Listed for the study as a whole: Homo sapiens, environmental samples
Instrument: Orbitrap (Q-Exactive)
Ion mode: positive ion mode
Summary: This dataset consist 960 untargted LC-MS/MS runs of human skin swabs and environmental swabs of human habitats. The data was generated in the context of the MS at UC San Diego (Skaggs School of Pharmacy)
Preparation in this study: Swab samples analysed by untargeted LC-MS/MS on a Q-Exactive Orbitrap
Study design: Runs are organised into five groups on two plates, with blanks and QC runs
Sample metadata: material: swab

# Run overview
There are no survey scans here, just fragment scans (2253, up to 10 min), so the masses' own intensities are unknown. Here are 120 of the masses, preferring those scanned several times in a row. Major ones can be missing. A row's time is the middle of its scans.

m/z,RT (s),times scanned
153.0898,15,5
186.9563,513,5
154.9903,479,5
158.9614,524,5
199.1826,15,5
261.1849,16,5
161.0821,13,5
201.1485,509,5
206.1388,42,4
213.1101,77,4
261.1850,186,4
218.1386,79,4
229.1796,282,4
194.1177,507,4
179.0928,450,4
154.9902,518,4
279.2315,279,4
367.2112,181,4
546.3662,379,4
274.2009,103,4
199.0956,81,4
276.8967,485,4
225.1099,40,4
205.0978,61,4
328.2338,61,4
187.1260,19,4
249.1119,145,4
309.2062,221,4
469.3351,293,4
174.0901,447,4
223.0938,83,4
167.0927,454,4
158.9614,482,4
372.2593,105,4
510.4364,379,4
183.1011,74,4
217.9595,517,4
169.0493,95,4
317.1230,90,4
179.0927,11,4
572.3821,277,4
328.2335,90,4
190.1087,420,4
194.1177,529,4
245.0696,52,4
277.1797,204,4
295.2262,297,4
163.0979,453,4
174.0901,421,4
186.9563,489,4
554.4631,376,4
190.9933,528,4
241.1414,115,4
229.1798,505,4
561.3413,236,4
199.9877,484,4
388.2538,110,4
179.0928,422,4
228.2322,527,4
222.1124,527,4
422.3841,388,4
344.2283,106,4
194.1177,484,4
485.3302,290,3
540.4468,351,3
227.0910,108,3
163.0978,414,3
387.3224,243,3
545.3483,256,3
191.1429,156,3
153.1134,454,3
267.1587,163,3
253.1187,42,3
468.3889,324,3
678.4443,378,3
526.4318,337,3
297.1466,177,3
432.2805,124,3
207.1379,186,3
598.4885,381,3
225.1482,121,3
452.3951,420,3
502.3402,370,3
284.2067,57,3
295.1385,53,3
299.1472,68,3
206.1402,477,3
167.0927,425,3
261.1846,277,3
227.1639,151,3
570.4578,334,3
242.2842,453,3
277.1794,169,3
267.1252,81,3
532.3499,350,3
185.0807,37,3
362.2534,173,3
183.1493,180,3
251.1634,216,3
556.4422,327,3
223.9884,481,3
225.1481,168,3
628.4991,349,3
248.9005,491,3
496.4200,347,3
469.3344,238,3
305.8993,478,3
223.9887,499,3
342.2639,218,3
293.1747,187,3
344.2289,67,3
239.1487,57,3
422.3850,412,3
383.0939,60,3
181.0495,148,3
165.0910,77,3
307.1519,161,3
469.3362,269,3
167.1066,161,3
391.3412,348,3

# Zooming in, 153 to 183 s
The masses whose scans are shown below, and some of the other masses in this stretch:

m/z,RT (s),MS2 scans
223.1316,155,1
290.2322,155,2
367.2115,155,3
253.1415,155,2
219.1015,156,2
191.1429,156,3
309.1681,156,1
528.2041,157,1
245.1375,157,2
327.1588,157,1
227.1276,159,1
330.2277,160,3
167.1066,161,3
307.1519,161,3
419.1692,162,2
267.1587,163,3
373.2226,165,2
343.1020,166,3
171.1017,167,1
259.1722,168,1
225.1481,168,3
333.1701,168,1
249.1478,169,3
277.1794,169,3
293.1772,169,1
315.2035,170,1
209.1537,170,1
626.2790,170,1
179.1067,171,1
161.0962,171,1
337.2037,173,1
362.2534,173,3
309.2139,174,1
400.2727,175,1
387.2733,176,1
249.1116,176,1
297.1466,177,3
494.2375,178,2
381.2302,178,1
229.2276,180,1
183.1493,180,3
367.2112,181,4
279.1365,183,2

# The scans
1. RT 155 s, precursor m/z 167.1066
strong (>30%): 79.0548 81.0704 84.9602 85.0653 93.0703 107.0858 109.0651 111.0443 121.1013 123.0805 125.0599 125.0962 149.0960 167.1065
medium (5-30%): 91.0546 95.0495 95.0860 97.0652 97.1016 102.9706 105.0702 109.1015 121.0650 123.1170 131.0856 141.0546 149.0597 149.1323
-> Ion formula C10H15O2+; adduct and structure open. (p = 1.00).
Peak assignments:
  79.0548 C6H7+
  81.0704 C6H9+
  85.0653 C5H9O+
  91.0546 C7H7+
  93.0703 C7H9+
  95.0495 C6H7O+
  95.0860 C7H11+
  97.0652 C6H9O+
  97.1016 C7H13+
  105.0702 C8H9+
  107.0858 C8H11+
  109.0651 C7H9O+
  109.1015 C8H13+
  111.0443 C6H7O2+
  121.0650 C8H9O+
  121.1013 C9H13+
  123.1170 C9H15+
  125.0599 C7H9O2+
  125.0962 C8H13O+
  131.0856 C10H11+
  149.0960 C10H13O+
  167.1065 precursor

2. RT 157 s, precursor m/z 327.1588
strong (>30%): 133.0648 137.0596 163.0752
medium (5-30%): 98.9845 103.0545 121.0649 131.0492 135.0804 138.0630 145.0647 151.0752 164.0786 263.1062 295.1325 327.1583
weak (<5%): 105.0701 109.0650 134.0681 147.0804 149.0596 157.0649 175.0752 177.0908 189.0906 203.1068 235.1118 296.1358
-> Ion formula C20H23O4+; adduct and structure open. (p = 1.00).
Peak assignments:
  103.0545 C8H7+
  121.0649 C8H9O+
  131.0492 C9H7O+
  133.0648 C9H9O+
  135.0804 C9H11O+
  137.0596 C8H9O2+
  145.0647 C10H9O+
  151.0752 C9H11O2+
  163.0752 C10H11O2+
  263.1062 C18H15O2+
  295.1325 C19H19O3+
  327.1583 precursor

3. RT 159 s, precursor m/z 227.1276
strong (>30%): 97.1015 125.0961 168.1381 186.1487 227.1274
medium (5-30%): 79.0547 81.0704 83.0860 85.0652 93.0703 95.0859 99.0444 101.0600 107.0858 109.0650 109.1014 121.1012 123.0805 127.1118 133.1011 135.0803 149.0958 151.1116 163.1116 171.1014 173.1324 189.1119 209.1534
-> Ion formula C12H19O4+; adduct and structure open. (p = 0.99).
Peak assignments:
  79.0547 C6H7+
  81.0704 C6H9+
  83.0860 C6H11+
  85.0652 C5H9O+
  93.0703 C7H9+
  95.0859 C7H11+
  97.1015 C7H13+
  99.0444 C5H7O2+
  101.0600 C5H9O2+
  107.0858 C8H11+
  109.0650 C7H9O+
  109.1014 C8H13+
  121.1012 C9H13+
  125.0961 C8H13O+
  127.1118 C8H15O+
  133.1011 C10H13+
  135.0803 C9H11O+
  149.0958 C10H13O+
  151.1116 C10H15O+
  163.1116 C11H15O+
  171.1014 C9H15O3+
  189.1119 C9H17O4+
  227.1274 precursor

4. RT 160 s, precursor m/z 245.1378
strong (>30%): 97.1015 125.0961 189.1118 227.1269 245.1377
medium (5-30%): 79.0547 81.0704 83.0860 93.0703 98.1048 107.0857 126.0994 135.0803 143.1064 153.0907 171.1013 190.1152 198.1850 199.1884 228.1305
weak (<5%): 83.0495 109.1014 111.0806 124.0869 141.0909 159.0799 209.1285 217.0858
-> Ion formula C12H21O5+; adduct and structure open. (p = 0.99).
Peak assignments:
  79.0547 C6H7+
  81.0704 C6H9+
  83.0860 C6H11+
  93.0703 C7H9+
  97.1015 C7H13+
  107.0857 C8H11+
  109.1014 C8H13+
  125.0961 C8H13O+
  135.0803 C9H11O+
  143.1064 C8H15O2+
  153.0907 C9H13O2+
  171.1013 C9H15O3+
  189.1118 C9H17O4+
  245.1377 precursor

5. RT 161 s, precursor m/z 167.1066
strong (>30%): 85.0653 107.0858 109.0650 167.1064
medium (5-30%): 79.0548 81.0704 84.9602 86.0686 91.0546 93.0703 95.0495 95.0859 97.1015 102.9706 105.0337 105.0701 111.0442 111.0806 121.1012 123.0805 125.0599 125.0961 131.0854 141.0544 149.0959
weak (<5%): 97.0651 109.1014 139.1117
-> Ion formula C10H15O2+; adduct and structure open. (p = 1.00).
Peak assignments:
  79.0548 C6H7+
  81.0704 C6H9+
  85.0653 C5H9O+
  91.0546 C7H7+
  93.0703 C7H9+
  95.0495 C6H7O+
  95.0859 C7H11+
  97.0651 C6H9O+
  97.1015 C7H13+
  105.0337 C7H5O+
  105.0701 C8H9+
  107.0858 C8H11+
  109.0650 C7H9O+
  109.1014 C8H13+
  111.0442 C6H7O2+
  111.0806 C7H11O+
  121.1012 C9H13+
  125.0599 C7H9O2+
  125.0961 C8H13O+
  131.0854 C10H11+
  139.1117 C9H15O+
  149.0959 C10H13O+
  167.1064 precursor

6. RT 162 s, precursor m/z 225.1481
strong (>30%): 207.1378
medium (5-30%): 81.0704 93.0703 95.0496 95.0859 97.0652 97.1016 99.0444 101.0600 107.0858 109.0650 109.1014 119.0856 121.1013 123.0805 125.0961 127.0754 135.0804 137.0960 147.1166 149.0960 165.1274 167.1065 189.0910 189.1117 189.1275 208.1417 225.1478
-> Ion C13H21O3+, likely [M+H]+ of C13H20O3; structure open. (p = 0.91).
Peak assignments:
  81.0704 C6H9+
  93.0703 C7H9+
  95.0496 C6H7O+
  95.0859 C7H11+
  97.0652 C6H9O+
  97.1016 C7H13+
  99.0444 C5H7O2+
  101.0600 C5H9O2+
  107.0858 C8H11+
  109.0650 C7H9O+
  109.1014 C8H13+
  119.0856 C9H11+
  121.1013 C9H13+
  125.0961 C8H13O+
  127.0754 C7H11O2+
  135.0804 C9H11O+
  137.0960 C9H13O+
  147.1166 C11H15+
  149.0960 C10H13O+
  165.1274 C11H17O+
  167.1065 C10H15O2+
  189.1275 C13H17O+
  207.1378 C13H19O2+
  225.1478 precursor

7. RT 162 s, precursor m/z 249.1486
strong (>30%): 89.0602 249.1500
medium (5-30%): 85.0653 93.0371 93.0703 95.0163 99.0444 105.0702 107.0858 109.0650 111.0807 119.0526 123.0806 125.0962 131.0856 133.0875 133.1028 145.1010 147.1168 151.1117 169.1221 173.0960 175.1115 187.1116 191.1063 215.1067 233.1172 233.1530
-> Ion C15H21O3+, likely [M+H]+ of C15H20O3; structure open. (p = 0.97).
Peak assignments:
  85.0653 C5H9O+
  93.0703 C7H9+
  99.0444 C5H7O2+
  105.0702 C8H9+
  107.0858 C8H11+
  109.0650 C7H9O+
  111.0807 C7H11O+
  125.0962 C8H13O+
  131.0856 C10H11+
  145.1010 C11H13+
  147.1168 C11H15+
  151.1117 C10H15O+
  169.1221 C10H17O2+
  173.0960 C12H13O+
  175.1115 C12H15O+
  187.1116 C13H15O+
  191.1063 C12H15O2+
  215.1067 C14H15O2+
  233.1172 C14H17O3+
  249.1500 precursor

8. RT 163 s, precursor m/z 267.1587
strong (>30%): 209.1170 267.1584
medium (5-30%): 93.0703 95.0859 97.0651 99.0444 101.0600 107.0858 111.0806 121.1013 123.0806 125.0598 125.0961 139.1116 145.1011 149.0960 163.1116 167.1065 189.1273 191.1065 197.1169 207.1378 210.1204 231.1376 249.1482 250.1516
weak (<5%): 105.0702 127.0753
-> Ion formula C15H23O4+; adduct and structure open. (p = 1.00).
Peak assignments:
  93.0703 C7H9+
  95.0859 C7H11+
  97.0651 C6H9O+
  99.0444 C5H7O2+
  101.0600 C5H9O2+
  105.0702 C8H9+
  107.0858 C8H11+
  111.0806 C7H11O+
  121.1013 C9H13+
  125.0598 C7H9O2+
  125.0961 C8H13O+
  127.0753 C7H11O2+
  139.1116 C9H15O+
  145.1011 C11H13+
  149.0960 C10H13O+
  163.1116 C11H15O+
  167.1065 C10H15O2+
  189.1273 C13H17O+
  191.1065 C12H15O2+
  197.1169 C11H17O3+
  207.1378 C13H19O2+
  209.1170 C12H17O3+
  231.1376 C15H19O2+
  249.1482 C15H21O3+
  267.1584 precursor

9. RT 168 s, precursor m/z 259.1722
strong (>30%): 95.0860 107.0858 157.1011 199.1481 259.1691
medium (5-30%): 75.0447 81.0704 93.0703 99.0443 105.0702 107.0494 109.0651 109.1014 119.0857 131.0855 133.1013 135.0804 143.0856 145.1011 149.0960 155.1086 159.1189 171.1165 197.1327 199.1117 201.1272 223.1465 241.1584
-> Low-mass fragments fit 109.1014 C8H13+, 99.0443 C5H7O2+, 95.0860 C7H11+, 81.0704 C6H9+, 75.0447 C3H7O2+. No formula scored well. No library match.

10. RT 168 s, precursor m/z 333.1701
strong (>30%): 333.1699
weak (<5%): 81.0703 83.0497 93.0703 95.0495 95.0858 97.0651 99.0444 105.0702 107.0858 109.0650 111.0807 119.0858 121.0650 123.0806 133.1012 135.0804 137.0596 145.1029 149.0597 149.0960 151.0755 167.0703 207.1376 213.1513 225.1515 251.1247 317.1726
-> Ion formula probably C19H25O5+. Another ion of the same compound would help confirm this. (p = 0.89).
Peak assignments:
  81.0703 C6H9+
  83.0497 C5H7O+
  93.0703 C7H9+
  95.0495 C6H7O+
  95.0858 C7H11+
  97.0651 C6H9O+
  99.0444 C5H7O2+
  105.0702 C8H9+
  107.0858 C8H11+
  109.0650 C7H9O+
  111.0807 C7H11O+
  119.0858 C9H11+
  121.0650 C8H9O+
  133.1012 C10H13+
  135.0804 C9H11O+
  137.0596 C8H9O2+
  149.0597 C9H9O2+
  149.0960 C10H13O+
  151.0755 C9H11O2+
  167.0703 C9H11O3+
  207.1376 C13H19O2+
  333.1699 precursor

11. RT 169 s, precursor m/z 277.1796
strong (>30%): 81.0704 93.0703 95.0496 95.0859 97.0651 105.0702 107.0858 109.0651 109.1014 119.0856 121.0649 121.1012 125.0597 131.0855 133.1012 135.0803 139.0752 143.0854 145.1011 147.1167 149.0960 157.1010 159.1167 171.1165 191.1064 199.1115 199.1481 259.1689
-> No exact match. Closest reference: 8-[3-oxo-2-[(E)-pent-2-enyl]cyclopenten-1-yl]octanoic acid, CCC=CCC1=C(CCCCCCCC(=O)O)CCC1=O ([M+H]+ 293.2111), shifted by -16.0313 (-CH4). That gives C17H24O3 ([M+H]+). The formula is firmer than the structure.
Peak assignments:
  81.0704 C6H9+
  93.0703 C7H9+
  95.0496 C6H7O+
  95.0859 C7H11+
  97.0651 C6H9O+
  105.0702 C8H9+
  107.0858 C8H11+
  109.0651 C7H9O+
  109.1014 C8H13+
  119.0856 C9H11+
  121.0649 C8H9O+
  121.1012 C9H13+
  131.0855 C10H11+
  133.1012 C10H13+
  135.0803 C9H11O+
  143.0854 C11H11+
  145.1011 C11H13+
  147.1167 C11H15+
  149.0960 C10H13O+
  157.1010 C12H13+
  159.1167 C12H15+
  259.1689 C17H23O2+

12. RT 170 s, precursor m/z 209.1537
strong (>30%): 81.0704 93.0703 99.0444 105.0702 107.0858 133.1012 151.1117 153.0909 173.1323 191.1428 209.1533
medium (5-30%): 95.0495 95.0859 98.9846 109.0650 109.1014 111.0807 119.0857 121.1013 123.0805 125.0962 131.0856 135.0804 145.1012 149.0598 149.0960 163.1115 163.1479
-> Ion formula C13H21O2+; adduct and structure open. (p = 1.00).
Peak assignments:
  81.0704 C6H9+
  93.0703 C7H9+
  95.0495 C6H7O+
  95.0859 C7H11+
  99.0444 C5H7O2+
  105.0702 C8H9+
  107.0858 C8H11+
  109.0650 C7H9O+
  109.1014 C8H13+
  111.0807 C7H11O+
  119.0857 C9H11+
  121.1013 C9H13+
  125.0962 C8H13O+
  131.0856 C10H11+
  133.1012 C10H13+
  135.0804 C9H11O+
  145.1012 C11H13+
  149.0960 C10H13O+
  151.1117 C10H15O+
  153.0909 C9H13O2+
  163.1115 C11H15O+
  163.1479 C12H19+
  173.1323 C13H17+
  191.1428 C13H19O+
  209.1533 precursor

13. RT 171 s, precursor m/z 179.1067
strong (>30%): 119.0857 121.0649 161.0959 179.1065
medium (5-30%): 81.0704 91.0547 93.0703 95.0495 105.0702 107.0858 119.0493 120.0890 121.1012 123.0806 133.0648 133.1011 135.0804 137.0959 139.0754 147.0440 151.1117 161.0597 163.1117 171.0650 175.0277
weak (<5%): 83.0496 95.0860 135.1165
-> Ion formula C11H15O2+; adduct and structure open. (p = 1.00).
Peak assignments:
  81.0704 C6H9+
  83.0496 C5H7O+
  91.0547 C7H7+
  93.0703 C7H9+
  95.0495 C6H7O+
  95.0860 C7H11+
  105.0702 C8H9+
  107.0858 C8H11+
  119.0493 C8H7O+
  119.0857 C9H11+
  121.0649 C8H9O+
  121.1012 C9H13+
  133.0648 C9H9O+
  133.1011 C10H13+
  135.0804 C9H11O+
  135.1165 C10H15+
  137.0959 C9H13O+
  139.0754 C8H11O2+
  151.1117 C10H15O+
  161.0959 C11H13O+
  179.1065 precursor

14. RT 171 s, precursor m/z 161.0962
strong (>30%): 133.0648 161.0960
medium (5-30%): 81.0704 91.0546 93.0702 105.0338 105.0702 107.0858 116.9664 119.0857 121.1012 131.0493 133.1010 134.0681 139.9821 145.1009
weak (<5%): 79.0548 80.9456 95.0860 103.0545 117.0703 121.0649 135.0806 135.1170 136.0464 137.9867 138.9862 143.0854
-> Ion formula C11H13O+; adduct and structure open. (p = 1.00).
Peak assignments:
  79.0548 C6H7+
  81.0704 C6H9+
  91.0546 C7H7+
  93.0702 C7H9+
  95.0860 C7H11+
  103.0545 C8H7+
  105.0338 C7H5O+
  105.0702 C8H9+
  107.0858 C8H11+
  119.0857 C9H11+
  121.0649 C8H9O+
  131.0493 C9H7O+
  133.0648 C9H9O+
  133.1010 C10H13+
  143.0854 C11H11+
  161.0960 precursor

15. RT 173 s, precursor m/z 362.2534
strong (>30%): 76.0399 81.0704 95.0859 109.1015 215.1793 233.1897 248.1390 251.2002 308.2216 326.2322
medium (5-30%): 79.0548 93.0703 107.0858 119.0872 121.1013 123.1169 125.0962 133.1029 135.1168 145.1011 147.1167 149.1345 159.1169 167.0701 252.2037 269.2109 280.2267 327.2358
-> Ion C18H36NO6+, likely [M+H]+ of C18H35NO6; structure open. (p = 0.98). Class: Carboxylic acids and derivatives.
Peak assignments:
  76.0399 C2H6NO2+
  79.0548 C6H7+
  81.0704 C6H9+
  93.0703 C7H9+
  95.0859 C7H11+
  107.0858 C8H11+
  109.1015 C8H13+
  121.1013 C9H13+
  123.1169 C9H15+
  125.0962 C8H13O+
  135.1168 C10H15+
  145.1011 C11H13+
  147.1167 C11H15+
  159.1169 C12H15+
  167.0701 C9H11O3+
  215.1793 C16H23+
  233.1897 C16H25O+
  251.2002 C16H27O2+
  269.2109 C16H29O3+
  280.2267 C17H30NO2+
  308.2216 C18H30NO3+
  326.2322 C18H32NO4+
Structure candidates for C18H35NO6 [M+H]+, most likely first:
  O=C(O)CNC(=O)CCCCCCCC(O)C(O)CCCCCCO (in silico), p=0.16
  not listed, p=0.84

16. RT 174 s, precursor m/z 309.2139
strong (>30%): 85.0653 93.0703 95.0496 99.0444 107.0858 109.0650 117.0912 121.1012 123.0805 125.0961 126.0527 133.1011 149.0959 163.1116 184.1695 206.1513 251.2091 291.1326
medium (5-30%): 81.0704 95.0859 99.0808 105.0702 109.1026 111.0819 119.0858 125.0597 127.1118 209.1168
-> Low-mass fragments fit 127.1118 C8H15O+, 125.0961 C8H13O+, 117.0912 C6H13O2+, 109.0650 C7H9O+, 107.0858 C8H11+, 105.0702 C8H9+, 99.0808 C6H11O+, 99.0444 C5H7O2+, 95.0859 C7H11+, 95.0496 C6H7O+, 93.0703 C7H9+, 85.0653 C5H9O+, 81.0704 C6H9+. No formula scored well. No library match.

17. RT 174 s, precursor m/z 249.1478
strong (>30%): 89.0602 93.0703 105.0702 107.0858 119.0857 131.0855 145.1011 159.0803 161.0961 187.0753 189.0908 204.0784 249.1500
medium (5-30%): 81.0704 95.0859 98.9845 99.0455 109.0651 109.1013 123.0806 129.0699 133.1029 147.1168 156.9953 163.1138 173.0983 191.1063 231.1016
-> Ion formula C15H21O3+; adduct and structure open. (p = 1.00).
Peak assignments:
  81.0704 C6H9+
  93.0703 C7H9+
  95.0859 C7H11+
  105.0702 C8H9+
  107.0858 C8H11+
  109.0651 C7H9O+
  109.1013 C8H13+
  119.0857 C9H11+
  129.0699 C10H9+
  131.0855 C10H11+
  145.1011 C11H13+
  147.1168 C11H15+
  159.0803 C11H11O+
  161.0961 C11H13O+
  187.0753 C12H11O2+
  189.0908 C12H13O2+
  191.1063 C12H15O2+
  249.1500 precursor

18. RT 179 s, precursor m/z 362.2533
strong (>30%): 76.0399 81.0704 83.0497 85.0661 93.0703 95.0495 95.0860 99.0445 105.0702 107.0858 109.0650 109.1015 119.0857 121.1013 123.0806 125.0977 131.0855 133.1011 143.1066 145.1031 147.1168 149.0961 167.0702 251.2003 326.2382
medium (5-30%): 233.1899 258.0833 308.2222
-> Ion C18H36NO6+, likely [M+H]+ of C18H35NO6; structure open. (p = 0.91). Class: Carboxylic acids and derivatives. This scan alone may not settle the call.
Peak assignments:
  76.0399 C2H6NO2+
  81.0704 C6H9+
  83.0497 C5H7O+
  93.0703 C7H9+
  95.0495 C6H7O+
  95.0860 C7H11+
  99.0445 C5H7O2+
  105.0702 C8H9+
  107.0858 C8H11+
  109.0650 C7H9O+
  109.1015 C8H13+
  119.0857 C9H11+
  121.1013 C9H13+
  131.0855 C10H11+
  133.1011 C10H13+
  143.1066 C8H15O2+
  147.1168 C11H15+
  149.0961 C10H13O+
  167.0702 C9H11O3+
  233.1899 C16H25O+
  251.2003 C16H27O2+
  308.2222 C18H30NO3+
Structure candidates for C18H35NO6 [M+H]+, most likely first:
  O=C(O)CNC(=O)CCCCCCCC(O)C(O)CCCCCCO (in silico), p=0.16
  not listed, p=0.84

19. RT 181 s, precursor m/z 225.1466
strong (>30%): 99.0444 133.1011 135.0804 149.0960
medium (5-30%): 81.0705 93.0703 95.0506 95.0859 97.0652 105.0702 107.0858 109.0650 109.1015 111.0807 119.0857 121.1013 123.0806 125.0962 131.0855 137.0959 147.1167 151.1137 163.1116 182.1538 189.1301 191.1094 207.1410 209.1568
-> Low-mass fragments fit 149.0960 C10H13O+, 147.1167 C11H15+, 137.0959 C9H13O+, 135.0804 C9H11O+, 133.1011 C10H13+, 125.0962 C8H13O+, 121.1013 C9H13+. No formula scored well. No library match.

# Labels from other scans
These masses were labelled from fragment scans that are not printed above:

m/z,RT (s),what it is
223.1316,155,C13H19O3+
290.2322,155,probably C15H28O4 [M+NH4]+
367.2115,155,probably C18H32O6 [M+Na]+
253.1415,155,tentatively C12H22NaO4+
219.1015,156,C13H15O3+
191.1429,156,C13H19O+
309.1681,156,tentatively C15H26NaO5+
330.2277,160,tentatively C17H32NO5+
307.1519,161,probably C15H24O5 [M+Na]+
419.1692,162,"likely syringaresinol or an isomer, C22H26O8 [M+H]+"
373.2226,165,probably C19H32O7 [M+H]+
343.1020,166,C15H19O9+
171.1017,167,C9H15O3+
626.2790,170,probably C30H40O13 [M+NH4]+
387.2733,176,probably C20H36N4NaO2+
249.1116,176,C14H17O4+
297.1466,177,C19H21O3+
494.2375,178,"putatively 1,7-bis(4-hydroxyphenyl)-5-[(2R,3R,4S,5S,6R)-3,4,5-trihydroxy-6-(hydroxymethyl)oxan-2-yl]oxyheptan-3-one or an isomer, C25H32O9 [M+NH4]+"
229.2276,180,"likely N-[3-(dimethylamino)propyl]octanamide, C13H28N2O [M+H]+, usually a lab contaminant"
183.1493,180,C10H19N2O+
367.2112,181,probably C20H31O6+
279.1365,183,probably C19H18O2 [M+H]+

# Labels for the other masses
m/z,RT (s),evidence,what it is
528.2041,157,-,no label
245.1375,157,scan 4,C12H21O5+
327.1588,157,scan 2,C20H23O4+
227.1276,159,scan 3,C12H19O4+
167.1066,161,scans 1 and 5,C10H15O2+
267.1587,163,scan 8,C15H23O4+
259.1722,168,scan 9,no label
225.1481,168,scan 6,probably C13H20O3 [M+H]+
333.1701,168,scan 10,tentatively C19H25O5+
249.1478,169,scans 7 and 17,probably C15H20O3 [M+H]+
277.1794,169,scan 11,probably C17H24O3 [M+H]+
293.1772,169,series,"probably a PEG-type polymer or detergent, in a series with steps of C2H4O"
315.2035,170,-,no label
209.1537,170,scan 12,C13H21O2+
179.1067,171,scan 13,C11H15O2+
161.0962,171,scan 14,C11H13O+
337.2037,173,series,"probably a PEG-type polymer or detergent, in a series with steps of C2H4O"
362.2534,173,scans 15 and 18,probably C18H35NO6 [M+H]+
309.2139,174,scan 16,no label
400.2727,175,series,"probably a PEG-type polymer or detergent, in a series with steps of C2H4O"
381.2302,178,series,"probably a PEG-type polymer or detergent, in a series with steps of C2H4O"